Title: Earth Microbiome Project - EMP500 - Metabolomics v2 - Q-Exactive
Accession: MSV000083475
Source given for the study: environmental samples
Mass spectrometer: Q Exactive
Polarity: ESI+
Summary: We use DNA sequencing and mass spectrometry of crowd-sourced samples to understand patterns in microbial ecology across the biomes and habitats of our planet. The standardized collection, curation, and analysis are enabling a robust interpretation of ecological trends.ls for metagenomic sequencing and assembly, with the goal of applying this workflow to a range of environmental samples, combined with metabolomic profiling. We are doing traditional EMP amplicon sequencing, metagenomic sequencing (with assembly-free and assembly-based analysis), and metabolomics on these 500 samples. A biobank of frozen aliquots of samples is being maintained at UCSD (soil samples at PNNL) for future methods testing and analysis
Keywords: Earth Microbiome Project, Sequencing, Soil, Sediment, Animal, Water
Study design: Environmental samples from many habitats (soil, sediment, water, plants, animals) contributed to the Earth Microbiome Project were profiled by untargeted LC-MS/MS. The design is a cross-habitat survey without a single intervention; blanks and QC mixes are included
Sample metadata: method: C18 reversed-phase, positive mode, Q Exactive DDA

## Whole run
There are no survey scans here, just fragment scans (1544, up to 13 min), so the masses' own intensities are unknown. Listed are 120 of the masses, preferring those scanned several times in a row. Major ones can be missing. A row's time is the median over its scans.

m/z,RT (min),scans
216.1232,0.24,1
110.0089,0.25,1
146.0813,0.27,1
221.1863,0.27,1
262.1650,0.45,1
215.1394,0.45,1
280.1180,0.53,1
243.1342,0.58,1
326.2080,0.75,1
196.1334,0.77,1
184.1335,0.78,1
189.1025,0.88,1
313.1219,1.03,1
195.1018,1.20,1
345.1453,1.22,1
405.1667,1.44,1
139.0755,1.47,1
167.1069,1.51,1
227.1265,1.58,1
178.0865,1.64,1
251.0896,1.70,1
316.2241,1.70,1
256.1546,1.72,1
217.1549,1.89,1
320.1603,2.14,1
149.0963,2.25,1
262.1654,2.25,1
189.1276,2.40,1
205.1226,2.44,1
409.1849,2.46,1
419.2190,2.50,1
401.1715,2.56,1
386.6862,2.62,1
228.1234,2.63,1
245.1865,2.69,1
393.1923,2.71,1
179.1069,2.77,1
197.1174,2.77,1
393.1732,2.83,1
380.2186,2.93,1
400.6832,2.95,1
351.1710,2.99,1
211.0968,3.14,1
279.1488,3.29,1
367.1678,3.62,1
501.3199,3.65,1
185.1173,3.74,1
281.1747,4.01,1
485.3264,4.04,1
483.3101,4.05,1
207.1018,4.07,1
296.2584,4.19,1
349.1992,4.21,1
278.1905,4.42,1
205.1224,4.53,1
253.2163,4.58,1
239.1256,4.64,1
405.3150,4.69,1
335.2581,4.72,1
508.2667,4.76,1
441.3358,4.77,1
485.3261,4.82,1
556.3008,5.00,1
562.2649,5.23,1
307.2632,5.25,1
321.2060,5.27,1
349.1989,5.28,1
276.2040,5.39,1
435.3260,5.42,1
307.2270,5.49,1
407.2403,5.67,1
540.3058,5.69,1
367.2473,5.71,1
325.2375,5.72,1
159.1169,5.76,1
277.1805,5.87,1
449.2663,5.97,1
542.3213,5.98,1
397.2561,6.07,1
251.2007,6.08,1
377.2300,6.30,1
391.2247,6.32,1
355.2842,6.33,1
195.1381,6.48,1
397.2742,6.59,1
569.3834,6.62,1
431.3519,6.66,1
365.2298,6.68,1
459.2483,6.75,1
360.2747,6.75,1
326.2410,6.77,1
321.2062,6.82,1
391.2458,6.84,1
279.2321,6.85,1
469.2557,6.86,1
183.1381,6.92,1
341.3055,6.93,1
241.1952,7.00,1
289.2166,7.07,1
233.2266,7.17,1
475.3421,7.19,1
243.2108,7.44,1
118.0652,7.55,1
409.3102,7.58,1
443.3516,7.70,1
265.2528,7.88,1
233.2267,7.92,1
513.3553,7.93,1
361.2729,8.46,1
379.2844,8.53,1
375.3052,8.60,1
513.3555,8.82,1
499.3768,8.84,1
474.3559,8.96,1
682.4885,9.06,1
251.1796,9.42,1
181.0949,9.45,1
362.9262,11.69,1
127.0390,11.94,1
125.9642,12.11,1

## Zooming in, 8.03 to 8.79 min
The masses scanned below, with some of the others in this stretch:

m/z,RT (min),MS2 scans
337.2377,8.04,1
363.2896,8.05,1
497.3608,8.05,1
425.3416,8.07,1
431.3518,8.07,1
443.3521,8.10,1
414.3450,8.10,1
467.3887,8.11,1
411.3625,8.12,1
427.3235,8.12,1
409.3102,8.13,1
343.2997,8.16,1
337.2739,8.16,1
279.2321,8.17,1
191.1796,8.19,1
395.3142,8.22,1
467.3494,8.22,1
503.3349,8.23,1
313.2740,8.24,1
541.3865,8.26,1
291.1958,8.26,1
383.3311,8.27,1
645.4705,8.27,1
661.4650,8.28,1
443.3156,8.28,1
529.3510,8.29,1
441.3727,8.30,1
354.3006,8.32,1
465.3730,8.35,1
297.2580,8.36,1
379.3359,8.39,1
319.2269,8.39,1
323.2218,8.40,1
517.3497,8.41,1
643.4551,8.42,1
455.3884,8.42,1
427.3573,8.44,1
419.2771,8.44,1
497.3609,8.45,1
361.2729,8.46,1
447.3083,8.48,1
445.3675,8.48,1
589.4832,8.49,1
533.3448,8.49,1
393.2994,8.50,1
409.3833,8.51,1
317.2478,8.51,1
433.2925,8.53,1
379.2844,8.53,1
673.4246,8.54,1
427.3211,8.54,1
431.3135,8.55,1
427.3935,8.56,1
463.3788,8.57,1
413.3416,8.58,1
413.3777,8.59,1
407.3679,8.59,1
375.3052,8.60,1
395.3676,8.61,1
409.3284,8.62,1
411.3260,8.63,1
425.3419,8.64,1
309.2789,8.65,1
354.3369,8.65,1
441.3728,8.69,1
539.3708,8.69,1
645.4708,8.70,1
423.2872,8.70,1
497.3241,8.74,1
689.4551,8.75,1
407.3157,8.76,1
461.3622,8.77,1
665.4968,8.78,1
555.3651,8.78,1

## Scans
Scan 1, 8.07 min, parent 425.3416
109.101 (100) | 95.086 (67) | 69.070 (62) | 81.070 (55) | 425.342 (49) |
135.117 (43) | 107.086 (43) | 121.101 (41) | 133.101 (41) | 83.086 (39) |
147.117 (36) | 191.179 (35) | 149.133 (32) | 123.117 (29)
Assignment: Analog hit: Katonic acid methyl ester | COC(=O)C1(C)CCC2(C)CCC3(C)C(=CCC4C5(C)CCC(O)C(C)(C)C5CCC43C)C2C1 | [M+H-H2O]+ | delta -28.0313 | -C2H4. (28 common, 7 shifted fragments) Ion formula C29H45O2+. The formula is firmer than the structure.
Assigned peaks: 69.070 C5H9+ | 81.070 C6H9+ | 83.086 C6H11+ | 95.086 C7H11+ | 107.086 C8H11+ | 109.101 C8H13+ | 123.117 C9H15+ | 149.133 C11H17+ | 191.179 C14H23+ | 425.342 C29H45O2+ precursor

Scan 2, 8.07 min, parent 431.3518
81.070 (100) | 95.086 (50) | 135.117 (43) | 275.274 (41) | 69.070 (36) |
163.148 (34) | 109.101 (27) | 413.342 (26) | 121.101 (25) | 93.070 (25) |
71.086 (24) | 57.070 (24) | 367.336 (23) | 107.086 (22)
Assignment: Composition C28H47O3+; not identified further. Estimated probability 1.00.
Assigned peaks: 57.070 C4H9+ | 69.070 C5H9+ | 71.086 C5H11+ | 81.070 C6H9+ | 93.070 C7H9+ | 95.086 C7H11+ | 107.086 C8H11+ | 109.101 C8H13+ | 163.148 C12H19+ | 275.274 C20H35+ | 367.336 C27H43+ (CH2O2 + H2O lost) | 413.342 C28H45O2+ (H2O lost)

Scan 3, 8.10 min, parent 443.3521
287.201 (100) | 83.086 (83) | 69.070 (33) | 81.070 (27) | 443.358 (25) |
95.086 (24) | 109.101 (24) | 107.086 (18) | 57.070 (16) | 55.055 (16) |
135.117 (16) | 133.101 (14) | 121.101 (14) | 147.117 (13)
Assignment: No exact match. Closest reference: 24(S)-hydroxycholesterol, CC(C)C(O)CCC(C)C1CCC2C3CC=C4CC(O)CCC4(C)C3CCC12C ([M+H-H2O]+ 385.3465), shifted by +58.0055 (+C2H2O2). (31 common, 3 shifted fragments) Ion formula C29H47O3+. The link is tentative.
Assigned peaks: 55.055 C4H7+ | 57.070 C4H9+ | 69.070 C5H9+ | 81.070 C6H9+ | 83.086 C6H11+ | 95.086 C7H11+ | 107.086 C8H11+ | 109.101 C8H13+ | 287.201 C19H27O2+ | 443.358 C29H47O3+ precursor

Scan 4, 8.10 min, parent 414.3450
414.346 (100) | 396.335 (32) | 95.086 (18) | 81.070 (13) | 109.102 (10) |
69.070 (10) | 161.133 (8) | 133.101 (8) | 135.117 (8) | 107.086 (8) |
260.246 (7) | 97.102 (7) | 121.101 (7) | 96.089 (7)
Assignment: Composition C28H45O2+; not identified further. Estimated probability 0.96. Class: Steroids and steroid derivatives. What was isolated is the M+1 isotope of that ion.

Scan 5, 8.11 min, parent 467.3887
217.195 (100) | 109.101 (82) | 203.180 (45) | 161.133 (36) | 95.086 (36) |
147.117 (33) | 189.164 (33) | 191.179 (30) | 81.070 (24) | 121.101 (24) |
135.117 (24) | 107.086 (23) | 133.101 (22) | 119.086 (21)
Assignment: Composition C32H51O2+; not identified further. Estimated probability 1.00. Class: Prenol lipids.
Assigned peaks: 81.070 C6H9+ | 95.086 C7H11+ | 107.086 C8H11+ | 109.101 C8H13+ | 119.086 C9H11+ | 161.133 C12H17+ | 189.164 C14H21+ | 191.179 C14H23+ | 203.180 C15H23+ | 217.195 C16H25+

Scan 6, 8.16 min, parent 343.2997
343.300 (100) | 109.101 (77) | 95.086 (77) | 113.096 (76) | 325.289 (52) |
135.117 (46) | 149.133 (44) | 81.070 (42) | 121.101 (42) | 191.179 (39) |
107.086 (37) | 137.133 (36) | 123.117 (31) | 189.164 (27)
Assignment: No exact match. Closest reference: 24(S)-hydroxycholesterol, CC(C)C(O)CCC(C)C1CCC2C3CC=C4CC(O)CCC4(C)C3CCC12C ([M+H-H2O]+ 385.3465), shifted by -42.0470 (-C3H6). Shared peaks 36, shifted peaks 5. That gives C24H39O+. Treat the relationship as a lead only.
Assigned peaks: 81.070 C6H9+ | 95.086 C7H11+ | 107.086 C8H11+ | 109.101 C8H13+ | 123.117 C9H15+ | 137.133 C10H17+ | 149.133 C11H17+ | 189.164 C14H21+ | 191.179 C14H23+ | 325.289 C24H37+ (H2O lost) | 343.300 C24H39O+ precursor

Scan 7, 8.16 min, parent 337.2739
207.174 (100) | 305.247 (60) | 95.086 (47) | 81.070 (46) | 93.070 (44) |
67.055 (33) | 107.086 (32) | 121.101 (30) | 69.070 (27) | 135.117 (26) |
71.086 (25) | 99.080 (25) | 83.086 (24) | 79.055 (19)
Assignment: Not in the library, but it fragments like FA 18:3;O offset by +42.0470 = +C3H6. (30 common, 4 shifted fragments) Formula C21H36O3, [M+H]+. Most simply C3H6 more (longer chain), position undetermined. The scaffold is a hypothesis.
Assigned peaks: 67.055 C5H7+ | 69.070 C5H9+ | 71.086 C5H11+ | 79.055 C6H7+ | 81.070 C6H9+ | 83.086 C6H11+ | 93.070 C7H9+ | 95.086 C7H11+ | 99.080 C6H11O+ | 107.086 C8H11+ | 207.174 C14H23O+

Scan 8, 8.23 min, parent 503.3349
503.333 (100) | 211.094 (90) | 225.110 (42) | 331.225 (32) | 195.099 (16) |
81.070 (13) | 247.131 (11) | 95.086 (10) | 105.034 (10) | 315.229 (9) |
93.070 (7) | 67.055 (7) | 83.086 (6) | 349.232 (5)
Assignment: Likely formula C28H48O6 ([M+Na]+, ion C28H48NaO6+). Estimated probability 0.91. Class: Fatty Acyls.
Assigned peaks: 67.055 C5H7+ | 81.070 C6H9+ | 83.086 C6H11+ | 93.070 C7H9+ | 95.086 C7H11+ | 105.034 C7H5O+ | 195.099 C9H16NaO3+ | 211.094 C9H16NaO4+ | 225.110 C10H18NaO4+ | 247.131 C13H20NaO3+ | 315.229 C19H32NaO2+ | 331.225 C19H32NaO3+ | 503.333 C28H48NaO6+ precursor

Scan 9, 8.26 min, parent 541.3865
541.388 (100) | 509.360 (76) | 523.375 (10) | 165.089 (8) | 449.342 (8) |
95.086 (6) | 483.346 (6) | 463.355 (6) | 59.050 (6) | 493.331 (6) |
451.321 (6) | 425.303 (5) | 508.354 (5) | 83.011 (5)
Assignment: Best ion formula, uncertain: C32H54NaO5+. Estimated probability 0.67.
Assigned peaks: 59.050 C3H7O+ | 83.011 C2H4NaO2+ | 95.086 C7H11+ | 165.089 C8H14NaO2+ | 425.303 C26H42NaO3+ | 449.342 C31H45O2+ | 463.355 C30H48NaO2+ (C2H6O3 lost) | 509.360 C31H50NaO4+ (CH4O lost) | 523.375 C32H52NaO4+ (H2O lost) | 541.388 C32H54NaO5+ precursor

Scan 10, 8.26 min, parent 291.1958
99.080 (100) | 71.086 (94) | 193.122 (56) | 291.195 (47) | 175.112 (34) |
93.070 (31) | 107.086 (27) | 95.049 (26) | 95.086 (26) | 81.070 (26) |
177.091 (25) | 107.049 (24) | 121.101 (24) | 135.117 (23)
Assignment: A weak lead: FA 18:4;O2, C18H28O4, [M+H-H2O]+. Estimated probability 0.52.
Assigned peaks: 71.086 C5H11+ | 81.070 C6H9+ | 93.070 C7H9+ | 95.049 C6H7O+ | 95.086 C7H11+ | 99.080 C6H11O+ | 107.049 C7H7O+ | 107.086 C8H11+ | 175.112 C12H15O+ | 177.091 C11H13O2+ | 193.122 C12H17O2+ (C6H10O lost) | 291.195 C18H27O3+ precursor

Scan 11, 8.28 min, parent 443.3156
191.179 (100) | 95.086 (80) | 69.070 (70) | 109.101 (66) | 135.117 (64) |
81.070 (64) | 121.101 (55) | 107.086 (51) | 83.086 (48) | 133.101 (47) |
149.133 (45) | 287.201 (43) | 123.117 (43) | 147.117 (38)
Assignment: Composition C28H43O4+; not identified further. This scan alone may not settle the call. Estimated probability 0.90.
Assigned peaks: 69.070 C5H9+ | 81.070 C6H9+ | 83.086 C6H11+ | 95.086 C7H11+ | 107.086 C8H11+ | 109.101 C8H13+ | 123.117 C9H15+ | 149.133 C11H17+ | 191.179 C14H23+ | 287.201 C19H27O2+

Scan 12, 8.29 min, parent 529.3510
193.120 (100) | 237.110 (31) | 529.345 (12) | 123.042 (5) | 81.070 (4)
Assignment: Tentative formulas, best first: C30H50NaO6+ 0.09.

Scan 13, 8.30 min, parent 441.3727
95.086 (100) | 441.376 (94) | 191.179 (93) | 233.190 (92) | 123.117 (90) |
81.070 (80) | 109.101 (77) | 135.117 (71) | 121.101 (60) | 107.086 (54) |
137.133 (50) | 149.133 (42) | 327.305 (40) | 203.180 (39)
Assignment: Formula C30H48O2, ion [M+H]+. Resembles 22-Hydoxy-2-hopen-1-one (CC(C)(O)C1CCC2(C)C1CCC1(C)C2CCC2C3(C)C(=O)C=CC(C)(C)C3CCC21C) but not peak for peak; possibly an isomer.
Assigned peaks: 81.070 C6H9+ | 95.086 C7H11+ | 107.086 C8H11+ | 109.101 C8H13+ | 123.117 C9H15+ | 137.133 C10H17+ | 149.133 C11H17+ | 191.179 C14H23+ | 203.180 C15H23+ | 233.190 C16H25O+ | 441.376 C30H49O2+ precursor

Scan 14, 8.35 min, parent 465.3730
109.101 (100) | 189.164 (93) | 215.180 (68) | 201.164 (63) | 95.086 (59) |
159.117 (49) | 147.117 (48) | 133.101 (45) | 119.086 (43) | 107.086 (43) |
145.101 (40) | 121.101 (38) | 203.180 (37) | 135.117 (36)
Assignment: Composition C32H49O2+; not identified further. Estimated probability 1.00. Class: Prenol lipids.
Assigned peaks: 95.086 C7H11+ | 107.086 C8H11+ | 109.101 C8H13+ | 119.086 C9H11+ | 145.101 C11H13+ | 159.117 C12H15+ | 189.164 C14H21+ | 201.164 C15H21+ | 203.180 C15H23+ | 215.180 C16H23+

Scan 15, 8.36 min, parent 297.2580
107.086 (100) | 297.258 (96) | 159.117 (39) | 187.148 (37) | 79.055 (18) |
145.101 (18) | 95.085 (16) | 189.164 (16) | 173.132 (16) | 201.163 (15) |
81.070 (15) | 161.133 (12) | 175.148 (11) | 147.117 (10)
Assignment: Composition C22H33+; not identified further. Estimated probability 0.92.
Assigned peaks: 79.055 C6H7+ | 81.070 C6H9+ | 95.085 C7H11+ | 107.086 C8H11+ | 145.101 C11H13+ | 159.117 C12H15+ | 161.133 C12H17+ | 173.132 C13H17+ | 175.148 C13H19+ | 187.148 C14H19+ | 189.164 C14H21+ | 201.163 C15H21+ (C7H12 lost) | 297.258 C22H33+ precursor

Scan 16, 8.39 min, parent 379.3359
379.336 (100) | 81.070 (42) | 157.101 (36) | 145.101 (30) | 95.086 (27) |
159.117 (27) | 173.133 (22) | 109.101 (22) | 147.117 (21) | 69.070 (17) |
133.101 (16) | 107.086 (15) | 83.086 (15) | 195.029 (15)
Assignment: Composition C28H43+; not identified further. Estimated probability 0.92. Class: Steroids and steroid derivatives.
Assigned peaks: 69.070 C5H9+ | 81.070 C6H9+ | 83.086 C6H11+ | 95.086 C7H11+ | 107.086 C8H11+ | 109.101 C8H13+ | 145.101 C11H13+ | 157.101 C12H13+ | 159.117 C12H15+ | 173.133 C13H17+ | 379.336 C28H43+ precursor

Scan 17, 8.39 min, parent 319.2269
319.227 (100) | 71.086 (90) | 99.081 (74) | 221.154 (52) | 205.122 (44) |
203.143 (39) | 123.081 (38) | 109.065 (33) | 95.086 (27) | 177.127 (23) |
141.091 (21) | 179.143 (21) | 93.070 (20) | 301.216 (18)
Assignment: Composition C20H31O3+; not identified further. Possibly formed in the source. Estimated probability 1.00.
Assigned peaks: 71.086 C5H11+ | 93.070 C7H9+ | 95.086 C7H11+ | 99.081 C6H11O+ | 109.065 C7H9O+ | 123.081 C8H11O+ | 141.091 C8H13O2+ | 177.127 C12H17O+ | 179.143 C12H19O+ | 203.143 C14H19O+ | 205.122 C13H17O2+ | 221.154 C14H21O2+ (C6H10O lost) | 301.216 C20H29O2+ (H2O lost) | 319.227 C20H31O3+ precursor

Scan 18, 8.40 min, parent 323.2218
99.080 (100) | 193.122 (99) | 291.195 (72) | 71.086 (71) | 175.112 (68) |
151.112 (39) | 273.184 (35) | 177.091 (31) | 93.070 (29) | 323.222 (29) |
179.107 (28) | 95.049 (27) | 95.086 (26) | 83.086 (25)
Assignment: A weak lead: FA 18:4;O2 methyl ester, C19H30O4, [M+H]+. Estimated probability 0.51.
Assigned peaks: 71.086 C5H11+ | 83.086 C6H11+ | 93.070 C7H9+ | 95.049 C6H7O+ | 95.086 C7H11+ | 99.080 C6H11O+ | 151.112 C10H15O+ | 175.112 C12H15O+ | 177.091 C11H13O2+ | 179.107 C11H15O2+ | 193.122 C12H17O2+ | 273.184 C18H25O2+ | 291.195 C18H27O3+ (CH4O lost) | 323.222 C19H31O4+ precursor

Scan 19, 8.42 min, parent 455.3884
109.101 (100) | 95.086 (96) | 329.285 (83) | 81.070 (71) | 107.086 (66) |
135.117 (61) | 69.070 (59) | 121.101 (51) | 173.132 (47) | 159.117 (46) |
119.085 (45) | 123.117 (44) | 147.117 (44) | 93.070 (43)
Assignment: Fragments with one fitting formula: 173.132 C13H17+, 159.117 C12H15+, 123.117 C9H15+, 119.085 C9H11+, 109.101 C8H13+, 107.086 C8H11+, 95.086 C7H11+, 93.070 C7H9+, 81.070 C6H9+, 69.070 C5H9+.

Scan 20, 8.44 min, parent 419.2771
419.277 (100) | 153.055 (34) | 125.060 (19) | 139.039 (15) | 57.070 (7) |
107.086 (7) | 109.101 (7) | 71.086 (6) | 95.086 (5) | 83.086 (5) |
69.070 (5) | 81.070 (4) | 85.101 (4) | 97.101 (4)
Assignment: Composition C23H40NaO5+; not identified further. This ion alone may not settle the call. Estimated probability 0.95.
Assigned peaks: 57.070 C4H9+ | 69.070 C5H9+ | 71.086 C5H11+ | 81.070 C6H9+ | 83.086 C6H11+ | 85.101 C6H13+ | 95.086 C7H11+ | 97.101 C7H13+ | 107.086 C8H11+ | 109.101 C8H13+ | 125.060 C7H9O2+ | 139.039 C7H7O3+ | 153.055 C8H9O3+ | 419.277 C23H40NaO5+ precursor

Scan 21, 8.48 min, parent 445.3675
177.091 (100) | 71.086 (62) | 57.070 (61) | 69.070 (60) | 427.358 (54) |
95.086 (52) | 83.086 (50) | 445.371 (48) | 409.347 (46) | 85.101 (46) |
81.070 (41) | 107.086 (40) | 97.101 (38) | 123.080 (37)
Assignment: Composition C29H49O3+; not identified further. Estimated probability 1.00. Class: Steroids and steroid derivatives.
Assigned peaks: 57.070 C4H9+ | 69.070 C5H9+ | 71.086 C5H11+ | 81.070 C6H9+ | 83.086 C6H11+ | 85.101 C6H13+ | 95.086 C7H11+ | 97.101 C7H13+ | 107.086 C8H11+ | 123.080 C8H11O+ | 177.091 C11H13O2+ | 409.347 C29H45O+ (2 H2O lost) | 427.358 C29H47O2+ (H2O lost) | 445.371 C29H49O3+ precursor

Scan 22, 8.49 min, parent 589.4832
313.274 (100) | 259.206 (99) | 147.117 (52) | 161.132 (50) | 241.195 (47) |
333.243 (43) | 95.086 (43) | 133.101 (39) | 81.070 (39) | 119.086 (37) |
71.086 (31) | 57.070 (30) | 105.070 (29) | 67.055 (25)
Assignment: Composition C37H65O5+; not identified further. Estimated probability 0.99. Class: Glycerolipids.
Assigned peaks: 57.070 C4H9+ | 67.055 C5H7+ | 71.086 C5H11+ | 81.070 C6H9+ | 95.086 C7H11+ | 105.070 C8H9+ | 119.086 C9H11+ | 161.132 C12H17+ | 241.195 C18H25+ | 259.206 C18H27O+ | 313.274 C19H37O3+ | 333.243 C21H33O3+

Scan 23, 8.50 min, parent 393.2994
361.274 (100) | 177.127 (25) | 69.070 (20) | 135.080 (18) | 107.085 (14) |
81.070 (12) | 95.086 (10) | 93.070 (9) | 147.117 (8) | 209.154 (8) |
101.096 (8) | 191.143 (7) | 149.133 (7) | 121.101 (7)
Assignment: Composition C24H41O4+; not identified further. Estimated probability 0.99.
Assigned peaks: 69.070 C5H9+ | 81.070 C6H9+ | 93.070 C7H9+ | 95.086 C7H11+ | 101.096 C6H13O+ | 107.085 C8H11+ | 135.080 C9H11O+ | 149.133 C11H17+ | 177.127 C12H17O+ | 191.143 C13H19O+ | 209.154 C13H21O2+ | 361.274 C23H37O3+ (CH4O lost)

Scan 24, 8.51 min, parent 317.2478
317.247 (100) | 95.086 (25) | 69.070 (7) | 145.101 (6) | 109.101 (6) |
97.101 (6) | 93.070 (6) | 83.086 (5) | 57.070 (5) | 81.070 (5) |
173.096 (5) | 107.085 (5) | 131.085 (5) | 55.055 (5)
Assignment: Composition C21H33O2+; not identified further. Estimated probability 0.99.
Assigned peaks: 55.055 C4H7+ | 57.070 C4H9+ | 69.070 C5H9+ | 81.070 C6H9+ | 83.086 C6H11+ | 93.070 C7H9+ | 95.086 C7H11+ | 97.101 C7H13+ | 107.085 C8H11+ | 109.101 C8H13+ | 131.085 C10H11+ | 145.101 C11H13+ | 173.096 C12H13O+ | 317.247 C21H33O2+ precursor

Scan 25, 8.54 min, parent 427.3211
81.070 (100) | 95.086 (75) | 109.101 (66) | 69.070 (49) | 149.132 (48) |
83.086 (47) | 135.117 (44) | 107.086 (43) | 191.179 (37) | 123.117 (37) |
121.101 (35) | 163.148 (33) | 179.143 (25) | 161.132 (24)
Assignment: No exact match. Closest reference: Alpha-Boswellic acid, CC1(C)CCC2(C)CCC3(C)C(=CCC4C5(C)CCC(O)C(C)(C(=O)O)C5CCC43C)C2C1 ([M+H]+ 457.3676), shifted by -30.0470 (-C2H6). (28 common, 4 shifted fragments) Ion C28H43O3+, neutral C28H42O3. The formula is firmer than the structure.
Assigned peaks: 69.070 C5H9+ | 81.070 C6H9+ | 83.086 C6H11+ | 95.086 C7H11+ | 107.086 C8H11+ | 109.101 C8H13+ | 123.117 C9H15+ | 149.132 C11H17+ | 161.132 C12H17+ | 163.148 C12H19+ | 191.179 C14H23+

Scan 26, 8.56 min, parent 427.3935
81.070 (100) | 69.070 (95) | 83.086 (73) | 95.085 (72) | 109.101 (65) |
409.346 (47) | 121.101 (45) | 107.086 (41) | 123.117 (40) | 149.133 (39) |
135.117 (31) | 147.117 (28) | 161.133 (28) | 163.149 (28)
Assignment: Likely formula C30H50O ([M+H]+, ion C30H51O+). Estimated probability 0.92. Class: Prenol lipids.
Ranked candidates for C30H50O [M+H]+: Friedelin, CC1C(=O)CCC2C1(C)CCC1C2(C)CCC2(C)C3CC(C)(C)CCC3(C)CCC12C, p=0.48 | Germanicol, CC1(C)C=C2C3CCC4C5(C)CCC(O)C(C)(C)C5CCC4(C)C3(C)CCC2(C)CC1, p=0.08 | CC1C(=O)CCC2C1(C)CCC1(C)C3(C)CCC4(C)CCC(C)(C)CC4C3CCC21C, p=0.05 | CC1CC(C)(C)CC2C1CCC1(C)C3CCC4(C)C(C)C(=O)CCC4C3(C)CCC21C, p=0.03 | something else, p=0.36
Assigned peaks: 69.070 C5H9+ | 81.070 C6H9+ | 83.086 C6H11+ | 95.085 C7H11+ | 107.086 C8H11+ | 109.101 C8H13+ | 123.117 C9H15+ | 149.133 C11H17+ | 161.133 C12H17+ | 163.149 C12H19+

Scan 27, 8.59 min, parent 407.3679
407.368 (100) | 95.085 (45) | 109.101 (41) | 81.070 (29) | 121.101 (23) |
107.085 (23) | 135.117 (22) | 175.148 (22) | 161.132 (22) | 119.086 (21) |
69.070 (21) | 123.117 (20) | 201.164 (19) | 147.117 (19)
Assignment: Composition C30H47+; not identified further. Estimated probability 0.97.
Assigned peaks: 69.070 C5H9+ | 81.070 C6H9+ | 95.085 C7H11+ | 107.085 C8H11+ | 109.101 C8H13+ | 119.086 C9H11+ | 123.117 C9H15+ | 161.132 C12H17+ | 175.148 C13H19+ | 201.164 C15H21+ | 407.368 C30H47+ precursor

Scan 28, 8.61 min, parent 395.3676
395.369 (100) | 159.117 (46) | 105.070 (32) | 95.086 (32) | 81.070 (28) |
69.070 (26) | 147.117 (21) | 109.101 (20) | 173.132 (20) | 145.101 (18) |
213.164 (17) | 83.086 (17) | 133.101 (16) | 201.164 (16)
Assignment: Composition C29H47+; not identified further. Estimated probability 0.99. Class: Steroids and steroid derivatives.
Assigned peaks: 69.070 C5H9+ | 81.070 C6H9+ | 83.086 C6H11+ | 95.086 C7H11+ | 105.070 C8H9+ | 109.101 C8H13+ | 145.101 C11H13+ | 159.117 C12H15+ | 173.132 C13H17+ | 201.164 C15H21+ | 213.164 C16H21+ | 395.369 C29H47+ precursor

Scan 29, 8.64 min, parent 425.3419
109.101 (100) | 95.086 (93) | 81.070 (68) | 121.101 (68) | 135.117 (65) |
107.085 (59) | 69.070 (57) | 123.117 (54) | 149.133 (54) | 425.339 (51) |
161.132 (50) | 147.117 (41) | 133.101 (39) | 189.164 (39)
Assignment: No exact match. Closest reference: Katonic acid methyl ester, COC(=O)C1(C)CCC2(C)CCC3(C)C(=CCC4C5(C)CCC(O)C(C)(C)C5CCC43C)C2C1 ([M+H-H2O]+ 453.3727), shifted by -28.0313 (-C2H4). 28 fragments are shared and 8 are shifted. That gives C29H45O2+. The link is tentative.
Assigned peaks: 69.070 C5H9+ | 81.070 C6H9+ | 95.086 C7H11+ | 107.085 C8H11+ | 109.101 C8H13+ | 123.117 C9H15+ | 149.133 C11H17+ | 161.132 C12H17+ | 189.164 C14H21+ | 425.339 C29H45O2+ precursor

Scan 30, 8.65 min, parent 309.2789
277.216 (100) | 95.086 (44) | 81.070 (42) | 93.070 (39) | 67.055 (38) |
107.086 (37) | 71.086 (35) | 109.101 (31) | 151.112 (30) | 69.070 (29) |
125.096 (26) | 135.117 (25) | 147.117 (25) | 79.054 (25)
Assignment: Composition C20H37O2+; not identified further. Estimated probability 1.00.
Assigned peaks: 67.055 C5H7+ | 69.070 C5H9+ | 71.086 C5H11+ | 79.054 C6H7+ | 81.070 C6H9+ | 93.070 C7H9+ | 95.086 C7H11+ | 107.086 C8H11+ | 109.101 C8H13+ | 125.096 C8H13O+ | 151.112 C10H15O+

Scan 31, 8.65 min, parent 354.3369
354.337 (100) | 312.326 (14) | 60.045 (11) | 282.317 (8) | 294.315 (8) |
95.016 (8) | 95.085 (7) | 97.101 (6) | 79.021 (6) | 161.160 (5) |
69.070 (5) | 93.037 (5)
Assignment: Composition C22H44NO2+; not identified further. Estimated probability 0.99.
Assigned peaks: 60.045 C2H6NO+ | 69.070 C5H9+ | 95.085 C7H11+ | 97.101 C7H13+ | 282.317 C19H40N+ (C3H4O2 lost) | 294.315 C20H40N+ (C2H4O2 lost) | 312.326 C20H42NO+ (C2H2O lost) | 354.337 C22H44NO2+ precursor

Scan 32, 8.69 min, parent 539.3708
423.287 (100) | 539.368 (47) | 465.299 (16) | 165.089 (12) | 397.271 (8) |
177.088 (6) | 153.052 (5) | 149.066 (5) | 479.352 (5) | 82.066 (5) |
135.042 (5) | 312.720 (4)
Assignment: Best ion formula, uncertain: C32H52NaO5+. Estimated probability 0.73.
Assigned peaks: 135.042 C6H8NaO2+ | 153.052 C6H10NaO3+ | 165.089 C8H14NaO2+ | 177.088 C9H14NaO2+ | 397.271 C24H38NaO3+ | 423.287 C26H40NaO3+ | 465.299 C28H42NaO4+ (C4H10O lost) | 479.352 C32H47O3+ | 539.368 C32H52NaO5+ precursor

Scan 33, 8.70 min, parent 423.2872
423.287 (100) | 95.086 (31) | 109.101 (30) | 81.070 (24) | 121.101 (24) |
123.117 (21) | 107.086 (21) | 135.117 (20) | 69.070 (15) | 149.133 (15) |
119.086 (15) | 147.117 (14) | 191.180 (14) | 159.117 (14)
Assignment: Best ion formula, uncertain: C26H40NaO3+. This ion alone may not settle the call. Estimated probability 0.57.
Assigned peaks: 69.070 C5H9+ | 81.070 C6H9+ | 95.086 C7H11+ | 107.086 C8H11+ | 109.101 C8H13+ | 119.086 C9H11+ | 123.117 C9H15+ | 149.133 C11H17+ | 159.117 C12H15+ | 191.180 C14H23+ | 423.287 C26H40NaO3+ precursor

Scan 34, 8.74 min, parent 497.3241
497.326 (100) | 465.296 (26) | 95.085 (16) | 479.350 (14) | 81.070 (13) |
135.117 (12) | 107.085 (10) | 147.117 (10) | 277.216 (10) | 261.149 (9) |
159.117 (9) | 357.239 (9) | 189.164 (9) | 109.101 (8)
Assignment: Composition C29H46NaO5+; not identified further. This ion alone may not settle the call. Estimated probability 0.91.
Assigned peaks: 81.070 C6H9+ | 95.085 C7H11+ | 107.085 C8H11+ | 109.101 C8H13+ | 159.117 C12H15+ | 189.164 C14H21+ | 261.149 C16H21O3+ | 277.216 C18H29O2+ | 357.239 C21H34NaO3+ | 465.296 C28H42NaO4+ (CH4O lost) | 497.326 C29H46NaO5+ precursor

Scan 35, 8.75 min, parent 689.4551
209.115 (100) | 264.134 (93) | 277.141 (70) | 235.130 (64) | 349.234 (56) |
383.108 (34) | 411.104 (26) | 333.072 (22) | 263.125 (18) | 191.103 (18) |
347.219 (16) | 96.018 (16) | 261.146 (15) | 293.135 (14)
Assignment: Not annotated.

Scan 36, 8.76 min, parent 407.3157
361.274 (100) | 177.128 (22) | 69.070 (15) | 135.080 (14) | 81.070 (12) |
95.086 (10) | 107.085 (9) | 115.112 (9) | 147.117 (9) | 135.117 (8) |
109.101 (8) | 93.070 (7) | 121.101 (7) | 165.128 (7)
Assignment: Composition C25H43O4+; not identified further. Estimated probability 0.94.
Assigned peaks: 69.070 C5H9+ | 81.070 C6H9+ | 93.070 C7H9+ | 95.086 C7H11+ | 107.085 C8H11+ | 109.101 C8H13+ | 115.112 C7H15O+ | 135.080 C9H11O+ | 165.128 C11H17O+ | 177.128 C12H17O+ | 361.274 C23H37O3+ (C2H6O lost)

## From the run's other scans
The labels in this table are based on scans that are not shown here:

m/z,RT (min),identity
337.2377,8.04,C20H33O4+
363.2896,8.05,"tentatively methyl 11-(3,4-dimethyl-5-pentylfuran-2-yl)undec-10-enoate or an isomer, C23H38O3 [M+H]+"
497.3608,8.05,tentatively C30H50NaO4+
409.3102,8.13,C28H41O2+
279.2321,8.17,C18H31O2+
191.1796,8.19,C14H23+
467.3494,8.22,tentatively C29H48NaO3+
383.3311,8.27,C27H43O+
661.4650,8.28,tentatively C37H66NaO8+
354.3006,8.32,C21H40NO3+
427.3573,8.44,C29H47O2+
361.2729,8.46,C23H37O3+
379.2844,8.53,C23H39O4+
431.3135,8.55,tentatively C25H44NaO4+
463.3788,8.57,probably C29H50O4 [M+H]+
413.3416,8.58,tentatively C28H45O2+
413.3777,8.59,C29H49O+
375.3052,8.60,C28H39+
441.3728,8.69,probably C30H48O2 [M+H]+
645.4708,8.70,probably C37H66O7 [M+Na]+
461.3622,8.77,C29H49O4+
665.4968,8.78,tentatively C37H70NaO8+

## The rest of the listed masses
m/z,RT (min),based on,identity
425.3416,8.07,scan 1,C29H45O2+
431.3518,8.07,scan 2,C28H47O3+
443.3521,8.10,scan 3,C29H47O3+
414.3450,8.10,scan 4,perhaps an isotope peak of C28H45O2+
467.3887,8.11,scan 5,C32H51O2+
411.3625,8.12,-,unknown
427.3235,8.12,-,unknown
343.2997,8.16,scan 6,C24H39O+
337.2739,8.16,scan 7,probably C21H36O3 [M+H]+
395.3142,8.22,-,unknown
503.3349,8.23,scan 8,probably C28H48O6 [M+Na]+
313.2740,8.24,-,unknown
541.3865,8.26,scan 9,tentatively C32H54NaO5+
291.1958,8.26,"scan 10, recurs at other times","tentatively FA 18:4;O2, C18H28O4 [M+H-H2O]+ (perhaps background, or a peak's tail)"
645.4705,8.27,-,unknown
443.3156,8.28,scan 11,probably C28H43O4+
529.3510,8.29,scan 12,unknown
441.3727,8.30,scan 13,"tentatively 22-Hydoxy-2-hopen-1-one or an isomer, C30H48O2 [M+H]+"
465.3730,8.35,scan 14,C32H49O2+
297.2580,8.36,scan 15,C22H33+
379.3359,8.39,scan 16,C28H43+
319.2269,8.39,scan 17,C20H31O3+
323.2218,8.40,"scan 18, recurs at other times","tentatively FA 18:4;O2 methyl ester, C19H30O4 [M+H]+ (perhaps background, or a peak's tail)"
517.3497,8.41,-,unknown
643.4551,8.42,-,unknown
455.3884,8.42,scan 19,unknown
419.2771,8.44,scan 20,probably C23H40NaO5+
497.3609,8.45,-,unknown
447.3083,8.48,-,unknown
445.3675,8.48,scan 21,C29H49O3+
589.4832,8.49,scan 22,C37H65O5+
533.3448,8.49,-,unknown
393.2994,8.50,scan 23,C24H41O4+
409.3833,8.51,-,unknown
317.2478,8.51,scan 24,C21H33O2+
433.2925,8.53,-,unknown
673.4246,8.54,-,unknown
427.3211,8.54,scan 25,probably C28H42O3 [M+H]+
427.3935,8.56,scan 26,probably C30H50O [M+H]+
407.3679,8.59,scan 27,C30H47+
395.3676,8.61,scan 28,C29H47+
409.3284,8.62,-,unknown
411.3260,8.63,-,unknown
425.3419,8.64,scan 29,C29H45O2+
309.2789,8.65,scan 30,C20H37O2+
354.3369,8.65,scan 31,C22H44NO2+
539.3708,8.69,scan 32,tentatively C32H52NaO5+
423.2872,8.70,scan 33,tentatively C26H40NaO3+
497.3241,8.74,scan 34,probably C29H46NaO5+
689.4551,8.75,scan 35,unknown
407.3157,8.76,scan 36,C25H43O4+
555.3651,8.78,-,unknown